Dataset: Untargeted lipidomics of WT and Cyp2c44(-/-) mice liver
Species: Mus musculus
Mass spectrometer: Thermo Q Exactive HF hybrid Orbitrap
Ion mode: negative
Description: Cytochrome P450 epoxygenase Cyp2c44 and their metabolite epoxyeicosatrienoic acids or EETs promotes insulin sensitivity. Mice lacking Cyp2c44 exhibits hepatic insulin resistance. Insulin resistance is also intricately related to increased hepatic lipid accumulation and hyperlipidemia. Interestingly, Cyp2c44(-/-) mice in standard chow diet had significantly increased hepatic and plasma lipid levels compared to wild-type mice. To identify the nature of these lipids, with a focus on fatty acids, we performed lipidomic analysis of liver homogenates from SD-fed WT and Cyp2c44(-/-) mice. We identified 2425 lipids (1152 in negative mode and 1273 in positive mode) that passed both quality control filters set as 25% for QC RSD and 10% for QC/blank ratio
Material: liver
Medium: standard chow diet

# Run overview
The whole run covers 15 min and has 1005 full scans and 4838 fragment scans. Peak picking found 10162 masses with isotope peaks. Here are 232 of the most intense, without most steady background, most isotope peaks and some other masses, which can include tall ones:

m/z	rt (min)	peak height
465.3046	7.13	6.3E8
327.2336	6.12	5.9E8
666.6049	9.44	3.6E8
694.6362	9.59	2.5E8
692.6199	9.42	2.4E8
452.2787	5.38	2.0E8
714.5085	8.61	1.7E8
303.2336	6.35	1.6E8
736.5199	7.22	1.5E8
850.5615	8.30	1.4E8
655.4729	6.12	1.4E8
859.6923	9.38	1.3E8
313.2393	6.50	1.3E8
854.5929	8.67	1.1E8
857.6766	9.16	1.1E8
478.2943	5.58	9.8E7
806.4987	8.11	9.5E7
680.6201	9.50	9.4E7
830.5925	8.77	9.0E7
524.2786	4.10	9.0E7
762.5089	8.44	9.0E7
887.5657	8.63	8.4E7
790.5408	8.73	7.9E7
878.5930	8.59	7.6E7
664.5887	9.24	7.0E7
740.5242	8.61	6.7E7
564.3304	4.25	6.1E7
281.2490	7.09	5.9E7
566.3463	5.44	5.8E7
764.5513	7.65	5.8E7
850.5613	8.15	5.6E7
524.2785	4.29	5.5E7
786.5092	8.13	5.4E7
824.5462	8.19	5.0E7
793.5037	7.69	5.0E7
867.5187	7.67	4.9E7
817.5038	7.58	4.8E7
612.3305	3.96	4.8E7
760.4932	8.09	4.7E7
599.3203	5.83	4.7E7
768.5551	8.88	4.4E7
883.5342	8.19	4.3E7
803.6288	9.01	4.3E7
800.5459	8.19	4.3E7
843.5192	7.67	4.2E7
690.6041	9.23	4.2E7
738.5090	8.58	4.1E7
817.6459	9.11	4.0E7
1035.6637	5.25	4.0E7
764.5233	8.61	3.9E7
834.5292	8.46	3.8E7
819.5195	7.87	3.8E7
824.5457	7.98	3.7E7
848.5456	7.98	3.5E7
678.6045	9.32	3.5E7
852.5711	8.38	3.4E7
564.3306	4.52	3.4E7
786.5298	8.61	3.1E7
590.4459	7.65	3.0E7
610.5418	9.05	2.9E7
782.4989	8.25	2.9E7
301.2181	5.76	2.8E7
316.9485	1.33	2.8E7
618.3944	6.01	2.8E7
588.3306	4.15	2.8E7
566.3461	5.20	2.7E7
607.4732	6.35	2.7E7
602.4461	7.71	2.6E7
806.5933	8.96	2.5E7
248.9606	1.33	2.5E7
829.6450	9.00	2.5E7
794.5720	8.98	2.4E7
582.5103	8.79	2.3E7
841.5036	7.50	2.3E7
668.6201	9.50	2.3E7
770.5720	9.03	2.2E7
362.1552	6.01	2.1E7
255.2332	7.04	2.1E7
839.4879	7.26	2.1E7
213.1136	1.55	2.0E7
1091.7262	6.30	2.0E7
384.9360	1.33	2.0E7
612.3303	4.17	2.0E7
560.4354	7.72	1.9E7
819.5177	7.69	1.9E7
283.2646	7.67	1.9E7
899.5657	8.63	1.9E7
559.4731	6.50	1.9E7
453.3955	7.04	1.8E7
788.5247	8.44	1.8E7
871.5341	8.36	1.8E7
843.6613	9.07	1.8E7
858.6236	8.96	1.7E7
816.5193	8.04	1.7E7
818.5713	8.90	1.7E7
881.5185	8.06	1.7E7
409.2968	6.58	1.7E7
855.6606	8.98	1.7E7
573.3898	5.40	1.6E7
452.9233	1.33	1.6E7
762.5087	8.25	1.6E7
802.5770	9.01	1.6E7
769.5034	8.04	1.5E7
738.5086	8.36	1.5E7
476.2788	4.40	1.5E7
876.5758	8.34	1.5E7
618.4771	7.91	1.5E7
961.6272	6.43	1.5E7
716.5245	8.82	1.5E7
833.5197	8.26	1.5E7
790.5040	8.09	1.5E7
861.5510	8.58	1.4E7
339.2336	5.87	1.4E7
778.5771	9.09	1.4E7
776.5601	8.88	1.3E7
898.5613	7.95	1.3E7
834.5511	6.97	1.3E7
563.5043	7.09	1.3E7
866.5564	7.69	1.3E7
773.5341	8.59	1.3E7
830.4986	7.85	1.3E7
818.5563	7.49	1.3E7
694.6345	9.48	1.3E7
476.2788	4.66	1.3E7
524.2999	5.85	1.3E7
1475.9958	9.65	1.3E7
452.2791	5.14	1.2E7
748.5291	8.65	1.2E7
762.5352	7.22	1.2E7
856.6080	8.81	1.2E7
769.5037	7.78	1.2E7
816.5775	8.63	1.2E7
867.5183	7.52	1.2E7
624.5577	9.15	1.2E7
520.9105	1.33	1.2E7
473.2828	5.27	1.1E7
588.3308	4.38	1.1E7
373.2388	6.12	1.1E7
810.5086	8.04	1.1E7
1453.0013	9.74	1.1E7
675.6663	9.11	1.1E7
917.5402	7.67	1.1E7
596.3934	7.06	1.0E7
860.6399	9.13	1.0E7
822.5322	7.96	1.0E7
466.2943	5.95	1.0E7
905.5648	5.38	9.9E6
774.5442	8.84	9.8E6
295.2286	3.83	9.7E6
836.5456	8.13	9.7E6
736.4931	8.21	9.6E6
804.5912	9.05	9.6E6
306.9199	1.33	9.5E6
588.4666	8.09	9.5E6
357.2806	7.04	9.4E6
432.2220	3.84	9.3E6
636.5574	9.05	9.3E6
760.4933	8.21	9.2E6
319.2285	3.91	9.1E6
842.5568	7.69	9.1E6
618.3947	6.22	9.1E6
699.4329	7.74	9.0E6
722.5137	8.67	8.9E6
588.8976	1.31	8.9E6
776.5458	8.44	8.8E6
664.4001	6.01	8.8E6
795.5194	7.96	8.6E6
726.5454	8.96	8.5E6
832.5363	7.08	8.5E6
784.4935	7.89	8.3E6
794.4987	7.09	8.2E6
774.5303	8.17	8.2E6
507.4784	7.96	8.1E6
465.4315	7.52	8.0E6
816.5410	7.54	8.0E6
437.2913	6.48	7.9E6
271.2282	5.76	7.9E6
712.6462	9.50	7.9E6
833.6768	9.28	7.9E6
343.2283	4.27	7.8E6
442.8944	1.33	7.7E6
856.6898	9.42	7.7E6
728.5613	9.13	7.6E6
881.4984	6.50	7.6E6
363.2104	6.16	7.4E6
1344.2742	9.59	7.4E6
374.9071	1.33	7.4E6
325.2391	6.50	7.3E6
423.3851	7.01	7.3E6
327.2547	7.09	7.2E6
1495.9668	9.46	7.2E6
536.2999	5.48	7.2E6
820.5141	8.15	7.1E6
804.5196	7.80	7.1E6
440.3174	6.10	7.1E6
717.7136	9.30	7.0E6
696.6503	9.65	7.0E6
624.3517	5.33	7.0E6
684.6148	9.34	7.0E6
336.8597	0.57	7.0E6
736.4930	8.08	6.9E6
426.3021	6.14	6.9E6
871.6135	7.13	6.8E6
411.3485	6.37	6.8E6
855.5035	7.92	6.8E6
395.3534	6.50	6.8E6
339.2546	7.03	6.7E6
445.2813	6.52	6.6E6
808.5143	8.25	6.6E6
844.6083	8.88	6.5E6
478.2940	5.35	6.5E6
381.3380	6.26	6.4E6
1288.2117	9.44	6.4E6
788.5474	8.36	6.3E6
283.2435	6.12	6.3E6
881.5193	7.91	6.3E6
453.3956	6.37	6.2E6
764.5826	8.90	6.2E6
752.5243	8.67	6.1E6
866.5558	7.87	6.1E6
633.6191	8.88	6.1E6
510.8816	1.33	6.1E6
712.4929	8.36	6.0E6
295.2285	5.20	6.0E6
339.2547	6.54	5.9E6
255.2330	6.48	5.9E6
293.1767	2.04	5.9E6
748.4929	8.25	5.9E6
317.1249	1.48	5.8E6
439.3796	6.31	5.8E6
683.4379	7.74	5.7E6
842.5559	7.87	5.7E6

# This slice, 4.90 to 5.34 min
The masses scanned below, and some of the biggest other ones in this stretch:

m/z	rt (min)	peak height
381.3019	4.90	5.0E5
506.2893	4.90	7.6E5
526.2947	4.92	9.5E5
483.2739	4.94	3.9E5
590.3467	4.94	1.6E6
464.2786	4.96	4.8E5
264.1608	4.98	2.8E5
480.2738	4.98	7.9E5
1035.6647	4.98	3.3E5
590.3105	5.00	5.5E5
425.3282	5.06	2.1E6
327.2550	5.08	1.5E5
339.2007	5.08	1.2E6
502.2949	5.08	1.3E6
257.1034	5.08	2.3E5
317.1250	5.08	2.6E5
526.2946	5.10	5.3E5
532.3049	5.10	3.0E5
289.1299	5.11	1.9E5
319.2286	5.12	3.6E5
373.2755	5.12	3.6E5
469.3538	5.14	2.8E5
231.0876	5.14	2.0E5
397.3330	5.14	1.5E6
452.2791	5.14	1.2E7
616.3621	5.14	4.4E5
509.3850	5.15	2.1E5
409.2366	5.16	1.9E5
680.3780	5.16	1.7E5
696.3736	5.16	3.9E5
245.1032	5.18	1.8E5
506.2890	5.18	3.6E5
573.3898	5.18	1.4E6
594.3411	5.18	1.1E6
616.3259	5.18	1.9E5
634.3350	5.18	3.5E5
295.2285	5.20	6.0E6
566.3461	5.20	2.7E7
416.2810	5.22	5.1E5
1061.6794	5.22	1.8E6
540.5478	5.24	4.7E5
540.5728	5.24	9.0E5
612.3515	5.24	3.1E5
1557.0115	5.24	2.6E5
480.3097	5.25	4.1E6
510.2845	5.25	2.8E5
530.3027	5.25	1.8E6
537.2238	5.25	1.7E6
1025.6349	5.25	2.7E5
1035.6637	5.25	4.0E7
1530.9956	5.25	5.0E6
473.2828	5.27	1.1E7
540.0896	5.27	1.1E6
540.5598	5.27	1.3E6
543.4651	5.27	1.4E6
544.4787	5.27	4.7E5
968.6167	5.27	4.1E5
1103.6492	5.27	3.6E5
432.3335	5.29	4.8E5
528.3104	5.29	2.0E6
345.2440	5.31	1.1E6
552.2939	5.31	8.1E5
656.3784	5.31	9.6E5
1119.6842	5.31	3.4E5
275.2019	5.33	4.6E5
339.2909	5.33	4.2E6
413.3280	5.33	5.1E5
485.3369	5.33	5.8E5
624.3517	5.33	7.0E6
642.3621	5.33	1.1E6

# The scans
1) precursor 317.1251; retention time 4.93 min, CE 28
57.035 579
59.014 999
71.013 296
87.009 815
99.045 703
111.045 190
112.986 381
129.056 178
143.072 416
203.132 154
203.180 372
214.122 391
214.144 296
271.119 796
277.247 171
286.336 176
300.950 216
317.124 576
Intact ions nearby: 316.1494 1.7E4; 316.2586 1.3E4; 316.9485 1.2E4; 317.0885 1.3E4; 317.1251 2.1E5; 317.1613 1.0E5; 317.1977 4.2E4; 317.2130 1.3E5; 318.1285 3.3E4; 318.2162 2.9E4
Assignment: Ion formula C14H21O8-; adduct and structure open. Confidence 0.94.
Fragment ions: 57.035 = C3H5O-; 59.014 = C2H3O2-; 71.013 = C3H3O2-; 87.009 = C3H3O3-; 99.045 = C5H7O2-; 111.045 = C6H7O2-; 129.056 = C6H9O3-; 143.072 = C7H11O3-; 271.119 = C13H19O6- (loss of CH2O2); 317.124 = C14H21O8- precursor

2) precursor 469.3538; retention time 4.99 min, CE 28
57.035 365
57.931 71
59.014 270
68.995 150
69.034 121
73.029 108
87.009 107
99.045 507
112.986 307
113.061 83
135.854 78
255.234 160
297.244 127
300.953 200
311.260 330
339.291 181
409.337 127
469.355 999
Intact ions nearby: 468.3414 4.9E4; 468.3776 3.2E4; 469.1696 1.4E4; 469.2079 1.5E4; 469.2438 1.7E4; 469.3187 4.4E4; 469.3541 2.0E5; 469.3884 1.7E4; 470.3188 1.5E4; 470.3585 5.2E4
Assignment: Best ion formula, uncertain: C27H49O6-. Confidence 0.80.
Fragment ions: 57.035 = C3H5O-; 59.014 = C2H3O2-; 73.029 = C3H5O2-; 87.009 = C3H3O3-; 99.045 = C5H7O2-; 113.061 = C6H9O2-; 255.234 = C16H31O2-; 297.244 = C18H33O3-; 311.260 = C19H35O3-; 339.291 = C21H39O3-; 469.355 = C27H49O6- precursor

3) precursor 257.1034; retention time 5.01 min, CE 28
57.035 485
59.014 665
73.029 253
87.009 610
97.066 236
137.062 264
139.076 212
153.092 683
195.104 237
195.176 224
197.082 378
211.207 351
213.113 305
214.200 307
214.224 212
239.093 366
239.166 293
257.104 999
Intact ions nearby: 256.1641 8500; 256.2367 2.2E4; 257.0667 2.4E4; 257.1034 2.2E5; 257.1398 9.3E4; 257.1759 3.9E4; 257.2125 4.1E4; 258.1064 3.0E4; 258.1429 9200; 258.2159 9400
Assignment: Ion formula C12H17O6-; adduct and structure open. Confidence 0.99.
Fragment ions: 57.035 = C3H5O-; 59.014 = C2H3O2-; 73.029 = C3H5O2-; 87.009 = C3H3O3-; 97.066 = C6H9O-; 137.062 = C8H9O2-; 139.076 = C8H11O2-; 153.092 = C9H13O2-; 195.104 = C11H15O3- (loss of CH2O3); 197.082 = C10H13O4- (loss of C2H4O2); 213.113 = C11H17O4- (loss of CO2); 239.093 = C12H15O5- (loss of H2O); 257.104 = C12H17O6- precursor

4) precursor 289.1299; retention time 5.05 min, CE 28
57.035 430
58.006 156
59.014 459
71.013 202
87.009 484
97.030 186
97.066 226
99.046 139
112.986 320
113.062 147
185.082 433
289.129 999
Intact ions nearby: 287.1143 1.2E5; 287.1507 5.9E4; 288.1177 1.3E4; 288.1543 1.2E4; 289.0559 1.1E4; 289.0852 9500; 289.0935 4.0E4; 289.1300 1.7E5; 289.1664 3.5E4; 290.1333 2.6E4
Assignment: Best ion formula, uncertain: C13H21O7-. Confidence 0.73.
Fragment ions: 57.035 = C3H5O-; 59.014 = C2H3O2-; 87.009 = C3H3O3-; 97.030 = C5H5O2-; 97.066 = C6H9O-; 99.046 = C5H7O2-; 113.062 = C6H9O2-; 185.082 = C9H13O4-; 289.129 = C13H21O7- precursor

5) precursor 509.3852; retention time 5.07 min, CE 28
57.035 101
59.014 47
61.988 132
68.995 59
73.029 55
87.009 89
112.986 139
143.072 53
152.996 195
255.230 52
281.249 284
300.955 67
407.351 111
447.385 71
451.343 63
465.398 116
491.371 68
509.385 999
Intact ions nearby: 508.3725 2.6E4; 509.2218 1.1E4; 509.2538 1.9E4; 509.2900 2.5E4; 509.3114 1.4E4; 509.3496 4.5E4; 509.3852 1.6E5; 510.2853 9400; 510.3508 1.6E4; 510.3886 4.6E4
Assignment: Best ion formula, uncertain: C30H53O6-.

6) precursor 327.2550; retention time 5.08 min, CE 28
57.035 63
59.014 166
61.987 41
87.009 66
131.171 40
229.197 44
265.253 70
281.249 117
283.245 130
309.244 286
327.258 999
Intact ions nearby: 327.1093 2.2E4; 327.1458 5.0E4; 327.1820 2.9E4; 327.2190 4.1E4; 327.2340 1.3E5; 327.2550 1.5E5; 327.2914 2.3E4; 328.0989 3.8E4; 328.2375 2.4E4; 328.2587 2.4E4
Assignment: Losses from the precursor: H2O to 309.244, CH2O2 to 281.249. Small ions: 87.009 C3H3O3-, 59.014 C2H3O2-, 57.035 C3H5O-. The spectrum may be mixed.

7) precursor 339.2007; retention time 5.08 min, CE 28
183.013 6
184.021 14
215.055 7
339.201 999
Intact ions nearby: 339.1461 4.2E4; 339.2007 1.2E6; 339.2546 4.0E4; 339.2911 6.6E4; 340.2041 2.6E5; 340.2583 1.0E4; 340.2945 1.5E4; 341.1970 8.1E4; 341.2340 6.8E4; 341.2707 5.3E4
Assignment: Best ion formula, uncertain: C19H31O3S-. Confidence 0.54.
Fragment ions: 183.013 = C8H7O3S-; 184.021 = C8H8O3S-•; 339.201 = C19H31O3S- precursor

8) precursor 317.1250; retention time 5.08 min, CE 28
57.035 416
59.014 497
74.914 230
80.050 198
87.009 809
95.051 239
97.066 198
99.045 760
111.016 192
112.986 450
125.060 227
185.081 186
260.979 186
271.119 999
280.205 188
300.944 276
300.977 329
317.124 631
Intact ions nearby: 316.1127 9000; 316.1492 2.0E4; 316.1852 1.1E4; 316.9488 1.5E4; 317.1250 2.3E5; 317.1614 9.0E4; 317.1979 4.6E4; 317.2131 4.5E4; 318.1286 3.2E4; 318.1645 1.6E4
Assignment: Ion formula C14H21O8-; adduct and structure open. Confidence 0.94.
Fragment ions: 57.035 = C3H5O-; 59.014 = C2H3O2-; 87.009 = C3H3O3-; 95.051 = C6H7O-; 97.066 = C6H9O-; 99.045 = C5H7O2-; 125.060 = C7H9O2-; 271.119 = C13H19O6- (loss of CH2O2); 317.124 = C14H21O8- precursor

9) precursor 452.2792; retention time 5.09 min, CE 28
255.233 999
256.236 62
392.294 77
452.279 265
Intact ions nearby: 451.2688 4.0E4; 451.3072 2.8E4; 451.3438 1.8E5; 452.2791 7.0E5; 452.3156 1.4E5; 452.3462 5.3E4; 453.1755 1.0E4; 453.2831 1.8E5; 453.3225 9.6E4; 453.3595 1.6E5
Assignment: Level 3: LPE 16:0 | C21H44NO7P | [M-H]-. The spectrum gives chain length, not branching or attachment site.
Fragment ions: 255.233 = C16H31O2-; 452.279 = C21H43NO7P- precursor

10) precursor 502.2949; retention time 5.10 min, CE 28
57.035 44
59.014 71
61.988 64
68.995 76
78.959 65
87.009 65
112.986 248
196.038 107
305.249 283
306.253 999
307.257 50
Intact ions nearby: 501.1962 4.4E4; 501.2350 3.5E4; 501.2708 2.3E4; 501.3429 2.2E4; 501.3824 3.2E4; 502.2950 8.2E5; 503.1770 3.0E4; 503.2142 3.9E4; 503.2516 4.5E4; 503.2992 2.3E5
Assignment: lysophosphatidylethanolamine; LPE 20:3; C25H46NO7P; [M-H]-.
Fragment ions: 57.035 = C3H5O-; 59.014 = C2H3O2-; 78.959 = O3P-; 87.009 = C3H3O3-; 196.038 = C5H11NO5P-; 305.249 = C20H33O2-

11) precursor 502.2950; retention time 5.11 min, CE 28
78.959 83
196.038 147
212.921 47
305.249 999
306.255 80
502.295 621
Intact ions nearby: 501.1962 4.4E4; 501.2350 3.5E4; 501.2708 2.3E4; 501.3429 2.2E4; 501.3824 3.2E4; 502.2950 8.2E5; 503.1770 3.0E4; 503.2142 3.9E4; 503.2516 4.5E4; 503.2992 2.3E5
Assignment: Level 3: LPE 20:3 | C25H46NO7P | [M-H]-.
Fragment ions: 78.959 = O3P-; 196.038 = C5H11NO5P-; 305.249 = C20H33O2-; 502.295 = C25H45NO7P- precursor

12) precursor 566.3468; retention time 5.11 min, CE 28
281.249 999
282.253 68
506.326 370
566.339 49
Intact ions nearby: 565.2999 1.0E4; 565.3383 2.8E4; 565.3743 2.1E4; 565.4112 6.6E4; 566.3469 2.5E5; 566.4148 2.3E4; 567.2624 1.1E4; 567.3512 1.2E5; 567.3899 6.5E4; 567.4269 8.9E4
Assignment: [M+HCOO]- of LPC 18:1, C26H52NO7P (rule-based lipid annotation). Double-bond position and branching are not determined.
Fragment ions: 281.249 = C18H33O2-; 506.326 = C25H49NO7P- (loss of C2H4O2)

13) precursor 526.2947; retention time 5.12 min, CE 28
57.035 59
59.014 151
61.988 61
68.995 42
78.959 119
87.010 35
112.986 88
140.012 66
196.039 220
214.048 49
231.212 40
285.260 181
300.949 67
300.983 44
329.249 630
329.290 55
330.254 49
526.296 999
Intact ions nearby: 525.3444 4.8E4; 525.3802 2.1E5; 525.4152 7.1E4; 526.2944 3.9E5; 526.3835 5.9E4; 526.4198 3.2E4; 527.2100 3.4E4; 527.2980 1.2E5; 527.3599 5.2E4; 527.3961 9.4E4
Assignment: LPE 22:5, C27H46NO7P, [M-H]-; lysophosphatidylethanolamine by its class-specific fragments.
Fragment ions: 57.035 = C3H5O-; 59.014 = C2H3O2-; 78.959 = O3P-; 87.010 = C3H3O3-; 140.012 = C2H7NO4P-; 196.039 = C5H11NO5P-; 214.048 = C5H13NO6P-; 231.212 = C17H27-; 285.260 = C21H33-; 329.249 = C22H33O2-; 526.296 = C27H45NO7P- precursor

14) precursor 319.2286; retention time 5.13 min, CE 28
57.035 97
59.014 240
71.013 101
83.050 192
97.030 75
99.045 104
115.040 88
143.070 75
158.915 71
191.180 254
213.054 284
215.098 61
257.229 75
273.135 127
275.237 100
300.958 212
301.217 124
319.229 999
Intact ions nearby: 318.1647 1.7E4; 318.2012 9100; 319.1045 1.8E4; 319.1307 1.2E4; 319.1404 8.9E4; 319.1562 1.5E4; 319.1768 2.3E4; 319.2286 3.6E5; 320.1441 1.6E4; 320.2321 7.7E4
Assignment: Likely formula C20H32O3 ([M-H]-, ion C20H31O3-). Confidence 0.90.
Fragment ions: 57.035 = C3H5O-; 59.014 = C2H3O2-; 71.013 = C3H3O2-; 83.050 = C5H7O-; 97.030 = C5H5O2-; 99.045 = C5H7O2-; 115.040 = C5H7O3-; 191.180 = C14H23-; 301.217 = C20H29O2- (loss of H2O); 319.229 = C20H31O3- precursor

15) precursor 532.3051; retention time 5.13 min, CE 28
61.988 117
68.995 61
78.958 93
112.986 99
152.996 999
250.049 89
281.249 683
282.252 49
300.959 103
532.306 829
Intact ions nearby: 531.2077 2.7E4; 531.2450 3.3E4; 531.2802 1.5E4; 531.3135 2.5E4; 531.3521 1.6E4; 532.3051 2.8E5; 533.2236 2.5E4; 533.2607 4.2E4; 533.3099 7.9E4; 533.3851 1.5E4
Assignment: Best ion formula, uncertain: C26H47NO8P-. Confidence 0.68. Likely class: Glycerophospholipids.
Fragment ions: 78.958 = O3P-; 152.996 = C3H6O5P-; 250.049 = C8H13NO6P-; 281.249 = C18H33O2-; 532.306 = C26H47NO8P- precursor

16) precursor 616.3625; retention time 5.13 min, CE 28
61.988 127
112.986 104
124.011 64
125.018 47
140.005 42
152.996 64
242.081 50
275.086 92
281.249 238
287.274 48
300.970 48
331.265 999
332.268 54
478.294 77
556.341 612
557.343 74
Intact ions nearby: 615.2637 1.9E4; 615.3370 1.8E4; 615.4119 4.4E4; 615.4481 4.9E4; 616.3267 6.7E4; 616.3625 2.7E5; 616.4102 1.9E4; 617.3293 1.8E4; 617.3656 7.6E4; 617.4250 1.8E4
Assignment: Fragments are those of a lysophosphatidylcholine. Mass fits LPC 22:4, C30H54NO7P, as [M+HCOO]-.
Fragment ions: 152.996 = C3H6O5P-; 242.081 = C7H17NO6P-; 281.249 = C18H33O2-; 287.274 = C21H35-; 331.265 = C22H35O2-; 478.294 = C23H45NO7P-; 556.341 = C29H51NO7P- (loss of C2H4O2)

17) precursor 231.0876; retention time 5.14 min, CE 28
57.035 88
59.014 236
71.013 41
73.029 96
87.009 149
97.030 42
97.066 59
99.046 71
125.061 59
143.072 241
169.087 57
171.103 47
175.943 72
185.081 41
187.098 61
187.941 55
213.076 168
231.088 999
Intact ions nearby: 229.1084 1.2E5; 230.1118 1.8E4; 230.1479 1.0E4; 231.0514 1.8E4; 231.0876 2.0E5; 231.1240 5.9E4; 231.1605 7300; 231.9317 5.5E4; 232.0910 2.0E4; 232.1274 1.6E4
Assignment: Ion formula C10H15O6-; adduct and structure open. Confidence 1.00.
Fragment ions: 57.035 = C3H5O-; 59.014 = C2H3O2-; 73.029 = C3H5O2-; 87.009 = C3H3O3-; 97.030 = C5H5O2-; 97.066 = C6H9O-; 99.046 = C5H7O2-; 125.061 = C7H9O2-; 143.072 = C7H11O3- (loss of C3H4O3); 169.087 = C9H13O3- (loss of CH2O3); 185.081 = C9H13O4- (loss of CH2O2); 187.098 = C9H15O4- (loss of CO2); 213.076 = C10H13O5- (loss of H2O); 231.088 = C10H15O6- precursor

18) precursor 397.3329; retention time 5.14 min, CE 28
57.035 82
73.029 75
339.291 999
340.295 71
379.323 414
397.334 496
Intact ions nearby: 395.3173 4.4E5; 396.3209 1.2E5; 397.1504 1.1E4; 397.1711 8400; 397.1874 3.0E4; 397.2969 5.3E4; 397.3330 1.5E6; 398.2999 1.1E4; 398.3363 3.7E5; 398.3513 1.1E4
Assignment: Ion formula C24H45O4-; adduct and structure open. Confidence 1.00.
Fragment ions: 57.035 = C3H5O-; 73.029 = C3H5O2-; 339.291 = C21H39O3- (loss of C3H6O); 379.323 = C24H43O3- (loss of H2O); 397.334 = C24H45O4- precursor

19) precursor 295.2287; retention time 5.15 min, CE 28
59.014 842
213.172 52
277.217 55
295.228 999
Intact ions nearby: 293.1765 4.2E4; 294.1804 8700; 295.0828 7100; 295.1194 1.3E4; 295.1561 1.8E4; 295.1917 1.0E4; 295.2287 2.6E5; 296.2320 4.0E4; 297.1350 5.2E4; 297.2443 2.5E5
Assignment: Ion formula C18H31O3-; adduct and structure open. Confidence 0.99.
Fragment ions: 59.014 = C2H3O2-; 277.217 = C18H29O2- (loss of H2O); 295.228 = C18H31O3- precursor

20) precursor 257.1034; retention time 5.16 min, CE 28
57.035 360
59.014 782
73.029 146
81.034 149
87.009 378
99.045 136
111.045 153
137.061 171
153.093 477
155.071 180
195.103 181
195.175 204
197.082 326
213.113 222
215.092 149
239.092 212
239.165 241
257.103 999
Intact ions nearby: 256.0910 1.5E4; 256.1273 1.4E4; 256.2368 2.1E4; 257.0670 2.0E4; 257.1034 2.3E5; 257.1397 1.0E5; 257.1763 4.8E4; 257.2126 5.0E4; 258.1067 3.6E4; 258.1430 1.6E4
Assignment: Ion formula C12H17O6-; adduct and structure open. Confidence 0.99.
Fragment ions: 57.035 = C3H5O-; 59.014 = C2H3O2-; 73.029 = C3H5O2-; 81.034 = C5H5O-; 87.009 = C3H3O3-; 99.045 = C5H7O2-; 111.045 = C6H7O2-; 137.061 = C8H9O2-; 153.093 = C9H13O2-; 155.071 = C8H11O3-; 195.103 = C11H15O3- (loss of CH2O3); 197.082 = C10H13O4- (loss of C2H4O2); 213.113 = C11H17O4- (loss of CO2); 215.092 = C10H15O5- (loss of C2H2O); 239.092 = C12H15O5- (loss of H2O); 257.103 = C12H17O6- precursor

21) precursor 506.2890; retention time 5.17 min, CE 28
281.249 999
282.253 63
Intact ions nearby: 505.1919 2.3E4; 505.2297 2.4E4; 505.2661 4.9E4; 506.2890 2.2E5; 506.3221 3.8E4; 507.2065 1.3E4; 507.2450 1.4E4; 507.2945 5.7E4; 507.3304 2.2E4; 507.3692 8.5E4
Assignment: Best ion formula, uncertain: C24H45NO8P-. Confidence 0.70. Likely class: Glycerophospholipids. A better scan would help confirm this.
Fragment ions: 281.249 = C18H33O2-

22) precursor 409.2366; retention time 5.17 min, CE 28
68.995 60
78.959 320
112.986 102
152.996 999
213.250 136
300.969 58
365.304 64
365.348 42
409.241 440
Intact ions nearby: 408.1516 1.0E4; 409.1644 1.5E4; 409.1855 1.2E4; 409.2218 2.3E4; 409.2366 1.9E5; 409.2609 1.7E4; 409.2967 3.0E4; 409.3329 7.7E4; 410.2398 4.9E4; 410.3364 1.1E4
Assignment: Candidate ion formulas, none certain: C19H38O7P- 0.80. If right, neutral C19H39O7P, [M-H]-. Assuming C19H38O7P-: assigned ions: 152.996 C3H6O5P-, 78.959 O3P-.

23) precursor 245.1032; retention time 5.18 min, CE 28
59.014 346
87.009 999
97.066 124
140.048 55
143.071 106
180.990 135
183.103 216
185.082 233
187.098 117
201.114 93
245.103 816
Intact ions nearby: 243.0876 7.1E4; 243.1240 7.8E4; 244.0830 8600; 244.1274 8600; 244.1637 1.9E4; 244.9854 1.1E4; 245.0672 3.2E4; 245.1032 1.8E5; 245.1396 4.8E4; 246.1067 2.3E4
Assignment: Ion formula C11H17O6-; adduct and structure open. Confidence 1.00.
Fragment ions: 59.014 = C2H3O2-; 87.009 = C3H3O3-; 97.066 = C6H9O-; 143.071 = C7H11O3-; 183.103 = C10H15O3- (loss of CH2O3); 185.082 = C9H13O4- (loss of C2H4O2); 187.098 = C9H15O4- (loss of C2H2O2); 201.114 = C10H17O4- (loss of CO2); 245.103 = C11H17O6- precursor

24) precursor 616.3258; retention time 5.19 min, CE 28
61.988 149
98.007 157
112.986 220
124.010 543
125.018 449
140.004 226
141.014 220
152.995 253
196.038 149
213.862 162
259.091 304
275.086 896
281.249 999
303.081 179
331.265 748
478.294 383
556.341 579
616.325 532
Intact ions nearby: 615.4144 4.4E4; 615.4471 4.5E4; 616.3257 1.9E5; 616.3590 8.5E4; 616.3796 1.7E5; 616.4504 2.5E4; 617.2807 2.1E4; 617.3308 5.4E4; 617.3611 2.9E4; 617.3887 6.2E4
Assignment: Best ion formula, uncertain: C28H52NNaO10P-. Confidence 0.89. Likely class: Glycerophospholipids. Another ion of the same compound would help confirm this. The spectrum may be mixed.
Fragment ions: 112.986 = C2H2NaO4-; 281.249 = C18H33O2-; 331.265 = C22H35O2-; 616.325 = C28H52NNaO10P- precursor

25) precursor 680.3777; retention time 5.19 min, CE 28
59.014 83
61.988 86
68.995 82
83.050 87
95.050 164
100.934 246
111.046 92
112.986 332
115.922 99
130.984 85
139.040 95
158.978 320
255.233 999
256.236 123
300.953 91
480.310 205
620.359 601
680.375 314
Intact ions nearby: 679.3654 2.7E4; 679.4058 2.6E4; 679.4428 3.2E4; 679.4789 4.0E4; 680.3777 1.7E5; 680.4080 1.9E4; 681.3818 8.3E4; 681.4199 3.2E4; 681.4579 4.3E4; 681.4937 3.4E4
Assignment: Small ions: 139.040 C7H7O3-, 111.046 C6H7O2-, 95.050 C6H7O-, 83.050 C5H7O-, 59.014 C2H3O2-.

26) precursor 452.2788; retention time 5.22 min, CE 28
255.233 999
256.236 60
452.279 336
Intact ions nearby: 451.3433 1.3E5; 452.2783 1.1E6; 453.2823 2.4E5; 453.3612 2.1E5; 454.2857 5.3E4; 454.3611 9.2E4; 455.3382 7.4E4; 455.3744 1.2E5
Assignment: lysophosphatidylethanolamine; LPE 16:0; C21H44NO7P; [M-H]-.
Fragment ions: 255.233 = C16H31O2-; 452.279 = C21H43NO7P- precursor

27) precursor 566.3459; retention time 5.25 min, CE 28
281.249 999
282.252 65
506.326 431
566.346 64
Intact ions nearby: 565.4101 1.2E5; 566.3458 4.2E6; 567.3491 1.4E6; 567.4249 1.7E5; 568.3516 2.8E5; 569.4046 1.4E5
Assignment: LPC 18:1, C26H52NO7P, [M+HCOO]-; lysophosphatidylcholine by its class-specific fragments.
Fragment ions: 281.249 = C18H33O2-; 506.326 = C25H49NO7P- (loss of C2H4O2); 566.346 = C27H53NO9P- precursor

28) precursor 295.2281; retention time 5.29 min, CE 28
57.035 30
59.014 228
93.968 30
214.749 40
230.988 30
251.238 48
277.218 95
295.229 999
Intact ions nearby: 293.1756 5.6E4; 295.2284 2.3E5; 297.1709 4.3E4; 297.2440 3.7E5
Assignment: Ion formula C18H31O3-; adduct and structure open. Confidence 0.99.
Fragment ions: 57.035 = C3H5O-; 59.014 = C2H3O2-; 251.238 = C17H31O- (loss of CO2); 277.218 = C18H29O2- (loss of H2O); 295.229 = C18H31O3- precursor

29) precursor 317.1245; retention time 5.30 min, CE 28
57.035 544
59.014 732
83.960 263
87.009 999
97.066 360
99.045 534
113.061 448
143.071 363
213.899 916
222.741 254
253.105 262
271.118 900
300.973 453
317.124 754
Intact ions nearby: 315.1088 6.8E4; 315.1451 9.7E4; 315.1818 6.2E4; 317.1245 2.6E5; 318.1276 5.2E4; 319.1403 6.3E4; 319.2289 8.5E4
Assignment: Ion formula C14H21O8-; adduct and structure open. Confidence 0.94.
Fragment ions: 57.035 = C3H5O-; 59.014 = C2H3O2-; 87.009 = C3H3O3-; 97.066 = C6H9O-; 99.045 = C5H7O2-; 113.061 = C6H9O2-; 143.071 = C7H11O3-; 271.118 = C13H19O6- (loss of CH2O2); 317.124 = C14H21O8- precursor

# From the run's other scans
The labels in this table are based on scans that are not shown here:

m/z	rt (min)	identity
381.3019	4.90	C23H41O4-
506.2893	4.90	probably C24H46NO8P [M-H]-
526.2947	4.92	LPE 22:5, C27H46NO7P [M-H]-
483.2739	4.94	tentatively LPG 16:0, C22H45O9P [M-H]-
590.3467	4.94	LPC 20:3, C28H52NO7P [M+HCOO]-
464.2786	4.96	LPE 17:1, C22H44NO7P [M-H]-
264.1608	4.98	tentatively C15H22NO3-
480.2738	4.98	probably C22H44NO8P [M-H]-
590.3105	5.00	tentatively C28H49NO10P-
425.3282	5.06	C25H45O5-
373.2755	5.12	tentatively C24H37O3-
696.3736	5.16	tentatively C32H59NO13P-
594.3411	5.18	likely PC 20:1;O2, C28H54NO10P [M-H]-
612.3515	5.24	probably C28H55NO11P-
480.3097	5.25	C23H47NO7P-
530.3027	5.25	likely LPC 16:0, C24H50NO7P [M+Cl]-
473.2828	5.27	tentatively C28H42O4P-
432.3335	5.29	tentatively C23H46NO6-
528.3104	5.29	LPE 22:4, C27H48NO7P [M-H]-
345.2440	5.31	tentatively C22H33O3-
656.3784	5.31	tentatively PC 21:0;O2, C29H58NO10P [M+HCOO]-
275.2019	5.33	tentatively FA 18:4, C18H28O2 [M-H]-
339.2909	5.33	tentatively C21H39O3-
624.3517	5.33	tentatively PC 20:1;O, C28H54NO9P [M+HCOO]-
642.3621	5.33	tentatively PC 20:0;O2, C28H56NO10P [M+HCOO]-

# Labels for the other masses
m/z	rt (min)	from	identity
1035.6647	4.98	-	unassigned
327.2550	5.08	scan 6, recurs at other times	unassigned (perhaps background, or a peak's tail)
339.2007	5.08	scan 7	tentatively C19H31O3S-
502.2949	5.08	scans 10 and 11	LPE 20:3, C25H46NO7P [M-H]-
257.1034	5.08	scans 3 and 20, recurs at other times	C12H17O6- (perhaps background, or a peak's tail)
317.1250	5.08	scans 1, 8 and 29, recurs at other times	C14H21O8- (perhaps background, or a peak's tail)
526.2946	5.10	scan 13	LPE 22:5, C27H46NO7P [M-H]-
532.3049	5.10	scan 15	tentatively C26H47NO8P-
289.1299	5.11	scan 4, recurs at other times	tentatively C13H21O7- (perhaps background, or a peak's tail)
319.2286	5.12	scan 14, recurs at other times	probably C20H32O3 [M-H]- (perhaps background, or a peak's tail)
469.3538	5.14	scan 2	tentatively C27H49O6-
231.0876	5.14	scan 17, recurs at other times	C10H15O6- (perhaps background, or a peak's tail)
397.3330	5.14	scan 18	C24H45O4-
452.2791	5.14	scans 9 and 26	LPE 16:0, C21H44NO7P [M-H]-
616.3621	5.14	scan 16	LPC 22:4, C30H54NO7P [M+HCOO]-
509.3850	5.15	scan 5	tentatively C30H53O6-
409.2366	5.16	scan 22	unassigned
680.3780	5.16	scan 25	unassigned
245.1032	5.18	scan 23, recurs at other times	C11H17O6- (perhaps background, or a peak's tail)
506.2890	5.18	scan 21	tentatively C24H45NO8P-
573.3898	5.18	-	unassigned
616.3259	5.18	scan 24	tentatively C28H52NNaO10P- (the spectrum may be mixed)
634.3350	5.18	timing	probably [M+HCOO+HCOONa]- of the molecule that gives 566.3461 (LPC 18:1)
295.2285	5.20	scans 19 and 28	C18H31O3-
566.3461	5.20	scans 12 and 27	LPC 18:1, C26H52NO7P [M+HCOO]-
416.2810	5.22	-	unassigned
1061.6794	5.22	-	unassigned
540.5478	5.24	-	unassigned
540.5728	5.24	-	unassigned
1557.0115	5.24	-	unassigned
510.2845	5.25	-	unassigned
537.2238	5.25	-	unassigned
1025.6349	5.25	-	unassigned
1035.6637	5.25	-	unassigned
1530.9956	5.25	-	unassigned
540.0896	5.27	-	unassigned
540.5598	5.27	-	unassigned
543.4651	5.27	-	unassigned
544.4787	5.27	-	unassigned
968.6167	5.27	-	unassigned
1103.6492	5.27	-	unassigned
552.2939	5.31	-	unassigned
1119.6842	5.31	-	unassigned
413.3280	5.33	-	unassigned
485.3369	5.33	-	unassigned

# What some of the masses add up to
- At 5.20 min, 2 masses probably come from one molecule, LPC 18:1 (C26H52NO7P): 566.3461 [M+HCOO]- and 634.3350 [M+HCOO+HCOONa]-.